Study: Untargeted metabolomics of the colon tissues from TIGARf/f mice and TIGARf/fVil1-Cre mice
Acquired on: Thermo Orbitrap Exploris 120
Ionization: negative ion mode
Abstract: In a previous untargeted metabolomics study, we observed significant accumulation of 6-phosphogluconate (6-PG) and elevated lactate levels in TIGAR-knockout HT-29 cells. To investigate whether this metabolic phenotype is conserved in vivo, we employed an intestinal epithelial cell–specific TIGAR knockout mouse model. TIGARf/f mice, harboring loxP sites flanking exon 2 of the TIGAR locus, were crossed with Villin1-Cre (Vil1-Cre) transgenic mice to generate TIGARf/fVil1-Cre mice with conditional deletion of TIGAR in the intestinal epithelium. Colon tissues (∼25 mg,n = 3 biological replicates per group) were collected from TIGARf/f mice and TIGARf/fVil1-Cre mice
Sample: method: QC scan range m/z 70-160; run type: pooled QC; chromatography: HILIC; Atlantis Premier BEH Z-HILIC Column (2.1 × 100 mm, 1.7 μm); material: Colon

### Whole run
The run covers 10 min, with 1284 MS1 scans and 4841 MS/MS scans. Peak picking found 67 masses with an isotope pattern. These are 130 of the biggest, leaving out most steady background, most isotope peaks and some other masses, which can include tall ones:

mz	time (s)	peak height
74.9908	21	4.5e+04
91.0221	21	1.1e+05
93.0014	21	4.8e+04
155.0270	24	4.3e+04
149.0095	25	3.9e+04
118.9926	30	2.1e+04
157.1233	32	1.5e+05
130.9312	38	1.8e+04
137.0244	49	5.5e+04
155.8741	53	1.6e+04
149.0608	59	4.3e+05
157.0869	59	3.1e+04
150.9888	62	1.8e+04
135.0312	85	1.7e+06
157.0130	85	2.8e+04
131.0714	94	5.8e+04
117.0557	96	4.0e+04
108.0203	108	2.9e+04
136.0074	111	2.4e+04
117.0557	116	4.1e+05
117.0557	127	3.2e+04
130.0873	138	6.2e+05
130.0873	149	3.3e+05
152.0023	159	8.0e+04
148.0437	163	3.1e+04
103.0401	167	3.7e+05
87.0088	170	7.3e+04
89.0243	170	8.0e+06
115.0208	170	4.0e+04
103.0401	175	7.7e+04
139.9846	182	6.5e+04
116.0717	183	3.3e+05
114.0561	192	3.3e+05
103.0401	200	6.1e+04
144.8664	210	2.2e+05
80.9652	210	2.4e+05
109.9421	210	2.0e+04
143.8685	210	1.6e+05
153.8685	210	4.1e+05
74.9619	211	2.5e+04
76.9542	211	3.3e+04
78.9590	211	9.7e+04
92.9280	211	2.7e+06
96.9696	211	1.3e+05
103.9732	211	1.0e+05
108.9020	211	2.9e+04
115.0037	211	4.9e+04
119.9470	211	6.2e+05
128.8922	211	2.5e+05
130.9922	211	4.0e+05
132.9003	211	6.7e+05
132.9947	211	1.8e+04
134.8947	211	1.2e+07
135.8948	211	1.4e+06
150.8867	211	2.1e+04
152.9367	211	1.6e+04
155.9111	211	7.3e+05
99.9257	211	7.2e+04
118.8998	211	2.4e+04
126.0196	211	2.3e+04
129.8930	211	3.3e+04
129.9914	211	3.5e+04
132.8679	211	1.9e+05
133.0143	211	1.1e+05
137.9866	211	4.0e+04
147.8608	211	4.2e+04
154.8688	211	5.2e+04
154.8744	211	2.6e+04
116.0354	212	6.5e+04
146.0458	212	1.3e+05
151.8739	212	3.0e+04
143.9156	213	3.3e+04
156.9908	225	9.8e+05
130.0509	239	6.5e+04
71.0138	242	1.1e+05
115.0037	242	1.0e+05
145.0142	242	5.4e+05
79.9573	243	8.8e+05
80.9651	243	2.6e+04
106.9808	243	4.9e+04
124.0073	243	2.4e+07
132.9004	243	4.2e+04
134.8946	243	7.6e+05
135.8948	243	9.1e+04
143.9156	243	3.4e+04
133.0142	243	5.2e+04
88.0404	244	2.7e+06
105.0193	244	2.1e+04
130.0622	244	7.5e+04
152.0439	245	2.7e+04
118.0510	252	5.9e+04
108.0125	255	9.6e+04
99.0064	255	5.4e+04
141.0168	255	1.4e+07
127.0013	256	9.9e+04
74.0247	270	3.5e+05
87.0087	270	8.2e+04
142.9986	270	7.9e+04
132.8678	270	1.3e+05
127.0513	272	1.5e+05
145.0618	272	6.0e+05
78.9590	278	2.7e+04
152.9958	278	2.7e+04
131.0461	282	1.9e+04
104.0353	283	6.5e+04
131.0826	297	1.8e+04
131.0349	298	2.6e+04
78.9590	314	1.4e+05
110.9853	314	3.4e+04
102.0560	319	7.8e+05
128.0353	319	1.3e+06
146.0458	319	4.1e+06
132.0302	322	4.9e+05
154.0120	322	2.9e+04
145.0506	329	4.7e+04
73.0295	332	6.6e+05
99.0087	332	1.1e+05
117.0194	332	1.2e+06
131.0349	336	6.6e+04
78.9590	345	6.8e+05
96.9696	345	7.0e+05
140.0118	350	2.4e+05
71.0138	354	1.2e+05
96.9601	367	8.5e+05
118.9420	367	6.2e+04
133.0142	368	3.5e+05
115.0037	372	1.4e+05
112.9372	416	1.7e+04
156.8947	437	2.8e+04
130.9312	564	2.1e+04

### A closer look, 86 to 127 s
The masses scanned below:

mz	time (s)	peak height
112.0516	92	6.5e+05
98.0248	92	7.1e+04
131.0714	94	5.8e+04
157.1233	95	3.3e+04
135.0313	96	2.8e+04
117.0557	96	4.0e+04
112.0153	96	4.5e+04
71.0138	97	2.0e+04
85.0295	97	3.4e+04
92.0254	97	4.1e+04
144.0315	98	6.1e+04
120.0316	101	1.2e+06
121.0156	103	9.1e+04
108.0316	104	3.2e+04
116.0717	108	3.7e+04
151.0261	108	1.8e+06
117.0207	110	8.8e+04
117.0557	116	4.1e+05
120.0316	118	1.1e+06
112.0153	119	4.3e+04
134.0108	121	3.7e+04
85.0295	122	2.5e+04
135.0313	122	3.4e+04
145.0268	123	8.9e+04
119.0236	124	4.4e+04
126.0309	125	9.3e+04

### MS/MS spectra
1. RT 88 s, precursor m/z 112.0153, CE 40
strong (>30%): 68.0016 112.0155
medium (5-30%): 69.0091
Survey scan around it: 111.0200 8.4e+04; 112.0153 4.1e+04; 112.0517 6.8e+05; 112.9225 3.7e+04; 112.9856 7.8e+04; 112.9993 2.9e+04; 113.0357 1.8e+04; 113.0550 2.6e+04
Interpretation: C3H2N3O2-; most likely C3H3N3O2 as [M-H]-. No structure assigned. Estimated probability 0.98.
Peak assignments:
68.0016 C2N2O-•
69.0091 C2HN2O-
112.0155 precursor

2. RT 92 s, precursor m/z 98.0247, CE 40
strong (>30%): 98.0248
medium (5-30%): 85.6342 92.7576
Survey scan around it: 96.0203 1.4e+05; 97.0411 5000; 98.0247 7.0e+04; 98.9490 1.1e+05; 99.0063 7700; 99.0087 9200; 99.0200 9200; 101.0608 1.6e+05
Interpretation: Best ion formula, uncertain: C4H4NO2-. May be an in-source fragment.

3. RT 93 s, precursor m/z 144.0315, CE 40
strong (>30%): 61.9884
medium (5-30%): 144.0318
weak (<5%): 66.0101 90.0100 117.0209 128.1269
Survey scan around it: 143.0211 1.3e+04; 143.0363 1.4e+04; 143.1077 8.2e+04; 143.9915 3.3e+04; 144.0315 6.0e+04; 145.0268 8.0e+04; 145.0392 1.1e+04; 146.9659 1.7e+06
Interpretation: Best ion formula, uncertain: C6H2N5-. Much of the strong signal is not assigned to this ion. The spectrum may be mixed.

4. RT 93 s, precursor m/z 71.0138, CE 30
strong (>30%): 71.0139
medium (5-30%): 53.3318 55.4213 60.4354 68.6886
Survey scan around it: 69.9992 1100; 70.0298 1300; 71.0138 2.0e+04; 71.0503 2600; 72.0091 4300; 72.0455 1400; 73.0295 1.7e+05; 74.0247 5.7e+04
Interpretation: Best ion formula, uncertain: C3H3O2-. May be an in-source fragment.

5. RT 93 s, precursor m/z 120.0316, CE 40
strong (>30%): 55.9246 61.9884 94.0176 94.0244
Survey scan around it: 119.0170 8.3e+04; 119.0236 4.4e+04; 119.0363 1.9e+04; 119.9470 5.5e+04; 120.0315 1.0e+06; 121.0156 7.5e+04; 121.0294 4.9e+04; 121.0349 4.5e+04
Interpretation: Best ion formula, uncertain: C4H2N5-. This scan alone may not settle the call. Much of the strong signal is not assigned to this ion.

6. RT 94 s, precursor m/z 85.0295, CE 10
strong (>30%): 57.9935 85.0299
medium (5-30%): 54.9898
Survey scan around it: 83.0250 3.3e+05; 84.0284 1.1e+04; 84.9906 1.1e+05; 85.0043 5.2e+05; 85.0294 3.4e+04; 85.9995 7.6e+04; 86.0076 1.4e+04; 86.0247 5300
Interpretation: Best ion formula, uncertain: C4H5O2-. This ion alone may not settle the call. The spectrum may be mixed.

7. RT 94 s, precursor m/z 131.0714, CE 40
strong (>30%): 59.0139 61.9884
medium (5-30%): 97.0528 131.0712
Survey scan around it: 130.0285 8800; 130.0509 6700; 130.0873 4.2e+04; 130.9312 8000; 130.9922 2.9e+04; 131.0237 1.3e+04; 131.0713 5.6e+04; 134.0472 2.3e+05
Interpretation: Best ion formula, uncertain: C6H11O3-. Much of the strong signal is not assigned to this ion. The spectrum may be mixed.

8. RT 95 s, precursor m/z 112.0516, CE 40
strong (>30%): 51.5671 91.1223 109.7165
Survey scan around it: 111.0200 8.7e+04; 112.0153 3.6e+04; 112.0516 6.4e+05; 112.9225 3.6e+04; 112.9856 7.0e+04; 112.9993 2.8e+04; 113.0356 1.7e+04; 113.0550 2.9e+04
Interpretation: Composition C4H6N3O-; not identified further. This scan alone may not settle the call. Much of the strong signal is not assigned to this ion.

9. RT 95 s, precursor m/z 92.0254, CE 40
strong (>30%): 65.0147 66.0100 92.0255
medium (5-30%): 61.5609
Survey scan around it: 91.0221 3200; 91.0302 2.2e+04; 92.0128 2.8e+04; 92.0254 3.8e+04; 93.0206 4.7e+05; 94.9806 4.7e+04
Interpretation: C4H2N3-; most likely C4H3N3 as [M-H]-. No structure assigned. Estimated probability 0.99.
Peak assignments:
65.0147 C3HN2-
92.0255 precursor

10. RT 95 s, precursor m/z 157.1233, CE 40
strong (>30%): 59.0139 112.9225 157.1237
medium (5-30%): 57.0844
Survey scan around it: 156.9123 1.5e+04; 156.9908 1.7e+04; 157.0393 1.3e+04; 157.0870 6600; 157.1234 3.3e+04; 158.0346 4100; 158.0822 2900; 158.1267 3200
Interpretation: C9H17O2-; most likely C9H18O2 as [M-H]-. No structure assigned. The spectrum may be mixed.

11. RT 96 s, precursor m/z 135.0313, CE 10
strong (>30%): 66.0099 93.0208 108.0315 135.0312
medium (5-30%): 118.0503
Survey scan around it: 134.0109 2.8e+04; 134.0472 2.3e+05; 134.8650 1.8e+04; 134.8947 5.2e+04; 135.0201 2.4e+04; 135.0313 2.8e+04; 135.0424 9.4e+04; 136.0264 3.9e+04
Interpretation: Composition C5H3N4O-; not identified further. Estimated probability 1.00. The spectrum may be mixed.

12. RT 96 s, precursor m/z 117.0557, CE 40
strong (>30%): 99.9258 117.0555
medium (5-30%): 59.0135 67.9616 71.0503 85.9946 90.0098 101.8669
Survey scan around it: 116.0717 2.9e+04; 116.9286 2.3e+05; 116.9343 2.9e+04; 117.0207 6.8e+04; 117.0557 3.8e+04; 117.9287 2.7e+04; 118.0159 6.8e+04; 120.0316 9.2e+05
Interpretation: By mass alone: 71.0503 C4H7O-, 59.0135 C2H3O2-. No confident formula. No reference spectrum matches. The spectrum may be mixed.

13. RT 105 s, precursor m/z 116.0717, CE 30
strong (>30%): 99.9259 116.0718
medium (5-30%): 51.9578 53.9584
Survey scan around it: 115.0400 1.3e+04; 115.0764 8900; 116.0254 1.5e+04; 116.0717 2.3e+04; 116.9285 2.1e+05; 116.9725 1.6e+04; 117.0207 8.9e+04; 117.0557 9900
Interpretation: Best ion formula, uncertain: C5H10NO2-. The spectrum may be mixed.

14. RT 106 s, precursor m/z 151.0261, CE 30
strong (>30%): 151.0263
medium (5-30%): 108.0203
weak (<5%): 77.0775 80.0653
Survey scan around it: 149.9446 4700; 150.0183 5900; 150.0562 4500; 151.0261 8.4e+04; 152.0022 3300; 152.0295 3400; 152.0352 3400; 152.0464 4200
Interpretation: C5H3N4O2-; most likely C5H4N4O2 as [M-H]-. No structure assigned. Estimated probability 0.98.
Peak assignments:
108.0203 C4H2N3O-
151.0263 precursor
Candidates for C5H4N4O2 [M-H]-, with the chance of each:
Oxypurinol, O=c1nc2[nH][nH]cc-2c(=O)[nH]1 (0.32)
other (0.68)

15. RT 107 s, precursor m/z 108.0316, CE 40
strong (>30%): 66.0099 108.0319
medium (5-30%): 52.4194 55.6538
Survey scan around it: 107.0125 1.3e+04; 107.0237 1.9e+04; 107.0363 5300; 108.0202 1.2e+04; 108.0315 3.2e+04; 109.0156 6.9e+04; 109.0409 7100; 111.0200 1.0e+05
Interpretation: C3H2N5-; most likely C3H3N5 as [M-H]-. No structure assigned. This scan alone may not settle the call. Estimated probability 0.82.

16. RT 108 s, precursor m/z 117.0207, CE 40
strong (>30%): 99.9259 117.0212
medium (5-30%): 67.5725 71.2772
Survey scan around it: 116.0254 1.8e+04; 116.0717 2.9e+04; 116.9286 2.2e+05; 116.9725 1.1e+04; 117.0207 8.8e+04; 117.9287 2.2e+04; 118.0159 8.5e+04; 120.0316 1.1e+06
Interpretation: Likely inorganic or metal-containing ion. This scan alone may not settle the call. Estimated probability 0.78. The spectrum may be mixed.

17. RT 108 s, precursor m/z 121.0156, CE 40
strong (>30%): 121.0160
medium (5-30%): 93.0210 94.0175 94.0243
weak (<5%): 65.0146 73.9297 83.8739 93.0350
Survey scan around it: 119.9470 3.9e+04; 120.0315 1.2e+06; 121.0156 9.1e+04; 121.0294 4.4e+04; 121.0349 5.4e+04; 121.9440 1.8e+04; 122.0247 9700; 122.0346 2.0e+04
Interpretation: Best ion formula, uncertain: C4HN4O-. The spectrum may be mixed.

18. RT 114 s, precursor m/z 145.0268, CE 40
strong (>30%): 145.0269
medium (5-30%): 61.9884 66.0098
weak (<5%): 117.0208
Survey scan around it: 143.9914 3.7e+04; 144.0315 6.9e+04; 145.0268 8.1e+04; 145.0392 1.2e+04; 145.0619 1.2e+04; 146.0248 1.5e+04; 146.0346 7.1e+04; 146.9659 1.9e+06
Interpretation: Best ion formula, uncertain: C5HN6-. This scan alone may not settle the call.

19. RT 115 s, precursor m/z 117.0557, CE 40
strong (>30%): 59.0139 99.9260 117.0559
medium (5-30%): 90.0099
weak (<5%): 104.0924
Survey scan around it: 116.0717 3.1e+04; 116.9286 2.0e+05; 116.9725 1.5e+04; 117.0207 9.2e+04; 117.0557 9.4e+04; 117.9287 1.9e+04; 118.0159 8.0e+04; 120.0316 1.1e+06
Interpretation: Composition C5H9O3-; not identified further. Estimated probability 1.00.
Peak assignments:
59.0139 C2H3O2-
117.0559 precursor

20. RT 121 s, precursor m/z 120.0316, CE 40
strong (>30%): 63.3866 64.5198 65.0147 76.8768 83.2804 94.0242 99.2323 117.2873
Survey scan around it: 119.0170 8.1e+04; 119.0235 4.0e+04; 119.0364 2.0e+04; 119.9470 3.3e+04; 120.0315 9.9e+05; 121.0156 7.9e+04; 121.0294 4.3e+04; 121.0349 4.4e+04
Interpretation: Best ion formula, uncertain: C4H2N5-. This scan alone may not settle the call. Much of the strong signal is not assigned to this ion.

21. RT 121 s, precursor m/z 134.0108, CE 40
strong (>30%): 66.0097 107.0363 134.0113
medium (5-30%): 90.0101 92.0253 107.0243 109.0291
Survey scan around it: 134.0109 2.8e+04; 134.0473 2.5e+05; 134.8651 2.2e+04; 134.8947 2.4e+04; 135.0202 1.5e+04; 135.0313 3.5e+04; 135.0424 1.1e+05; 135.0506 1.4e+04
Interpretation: No confident formula. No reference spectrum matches. The spectrum may be mixed.

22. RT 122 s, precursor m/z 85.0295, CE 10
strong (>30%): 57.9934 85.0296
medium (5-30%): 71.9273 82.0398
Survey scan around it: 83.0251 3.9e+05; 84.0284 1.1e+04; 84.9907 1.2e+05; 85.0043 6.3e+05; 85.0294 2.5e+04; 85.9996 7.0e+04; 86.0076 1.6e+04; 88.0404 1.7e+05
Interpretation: Best ion formula, uncertain: C4H5O2-. The spectrum may be mixed.

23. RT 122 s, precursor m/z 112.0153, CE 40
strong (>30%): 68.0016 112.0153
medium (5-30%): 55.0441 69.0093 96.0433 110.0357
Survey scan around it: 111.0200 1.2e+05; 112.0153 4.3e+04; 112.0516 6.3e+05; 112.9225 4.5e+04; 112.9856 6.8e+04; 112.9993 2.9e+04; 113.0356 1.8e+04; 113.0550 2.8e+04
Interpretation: C3H2N3O2-; most likely C3H3N3O2 as [M-H]-. No structure assigned. Estimated probability 0.86. The spectrum may be mixed.
Peak assignments:
68.0016 C2N2O-•
69.0093 C2HN2O-
112.0153 precursor
Candidates for C3H3N3O2 [M-H]-, with the chance of each:
Nitroimidazole, O=[N+]([O-])c1ncc[nH]1 (0.26)
2H-1,2,4-triazine-3,5-dione, O=c1cn[nH]c(=O)[nH]1 (0.05)
2-amino-1H-imidazole-4,5-dione, NC1=NC(=O)C(=O)N1 (0.05)
other (0.64)

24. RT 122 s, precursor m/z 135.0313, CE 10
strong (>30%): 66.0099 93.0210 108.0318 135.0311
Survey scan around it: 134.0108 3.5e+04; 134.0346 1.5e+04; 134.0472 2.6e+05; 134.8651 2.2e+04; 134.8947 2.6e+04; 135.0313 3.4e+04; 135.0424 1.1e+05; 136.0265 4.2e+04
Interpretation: Composition C5H3N4O-; not identified further. Estimated probability 1.00. The spectrum may be mixed.

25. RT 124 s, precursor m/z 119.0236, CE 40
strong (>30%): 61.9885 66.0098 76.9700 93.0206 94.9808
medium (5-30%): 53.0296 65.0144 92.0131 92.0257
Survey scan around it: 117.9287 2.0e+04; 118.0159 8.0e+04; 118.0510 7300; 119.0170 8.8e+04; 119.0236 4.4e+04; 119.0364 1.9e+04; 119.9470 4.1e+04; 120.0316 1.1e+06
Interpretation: No confident formula. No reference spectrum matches. The spectrum may be mixed.

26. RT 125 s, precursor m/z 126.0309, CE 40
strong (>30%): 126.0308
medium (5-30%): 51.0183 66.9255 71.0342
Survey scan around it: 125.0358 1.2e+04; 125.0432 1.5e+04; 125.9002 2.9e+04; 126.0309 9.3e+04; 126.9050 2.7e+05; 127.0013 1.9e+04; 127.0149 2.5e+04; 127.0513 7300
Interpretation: Composition C4H4N3O2-; not identified further. This scan alone may not settle the call.

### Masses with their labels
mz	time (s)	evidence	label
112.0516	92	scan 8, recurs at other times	probably C4H6N3O- (the spectrum may be mixed) (perhaps background, or a peak's tail)
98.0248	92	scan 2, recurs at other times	tentatively C4H4NO2- (perhaps background, or a peak's tail)
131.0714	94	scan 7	tentatively C6H11O3- (the spectrum may be mixed)
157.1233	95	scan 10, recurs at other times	probably C9H18O2 [M-H]- (the spectrum may be mixed) (perhaps background, or a peak's tail)
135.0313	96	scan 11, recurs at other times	C5H3N4O- (the spectrum may be mixed) (perhaps background, or a peak's tail)
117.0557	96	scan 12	unknown
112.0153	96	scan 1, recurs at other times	probably C3H3N3O2 [M-H]- (perhaps background, or a peak's tail)
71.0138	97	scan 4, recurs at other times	tentatively C3H3O2- (perhaps background, or a peak's tail)
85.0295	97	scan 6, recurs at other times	tentatively C4H5O2- (the spectrum may be mixed) (perhaps background, or a peak's tail)
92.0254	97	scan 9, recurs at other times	probably C4H3N3 [M-H]- (perhaps background, or a peak's tail)
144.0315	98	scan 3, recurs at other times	tentatively C6H2N5- (the spectrum may be mixed) (perhaps background, or a peak's tail)
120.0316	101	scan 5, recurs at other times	tentatively C4H2N5- (the spectrum may be mixed) (perhaps background, or a peak's tail)
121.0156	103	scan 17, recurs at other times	tentatively C4HN4O- (the spectrum may be mixed) (perhaps background, or a peak's tail)
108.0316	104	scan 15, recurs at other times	probably C3H3N5 [M-H]- (perhaps background, or a peak's tail)
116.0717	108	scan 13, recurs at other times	tentatively C5H10NO2- (the spectrum may be mixed) (perhaps background, or a peak's tail)
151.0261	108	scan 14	probably C5H4N4O2 [M-H]-
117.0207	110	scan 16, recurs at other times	probably an inorganic or metal-containing ion (perhaps background, or a peak's tail)
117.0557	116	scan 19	C5H9O3-
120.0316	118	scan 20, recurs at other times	tentatively C4H2N5- (the spectrum may be mixed) (perhaps background, or a peak's tail)
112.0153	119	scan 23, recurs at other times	probably C3H3N3O2 [M-H]- (the spectrum may be mixed) (perhaps background, or a peak's tail)
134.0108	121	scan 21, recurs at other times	unknown (perhaps background, or a peak's tail)
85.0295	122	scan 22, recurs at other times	tentatively C4H5O2- (the spectrum may be mixed) (perhaps background, or a peak's tail)
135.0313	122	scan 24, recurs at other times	C5H3N4O- (the spectrum may be mixed) (perhaps background, or a peak's tail)
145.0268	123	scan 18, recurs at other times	tentatively C5HN6- (perhaps background, or a peak's tail)
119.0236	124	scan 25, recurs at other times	unknown (perhaps background, or a peak's tail)
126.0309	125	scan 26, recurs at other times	probably C4H4N3O2- (perhaps background, or a peak's tail)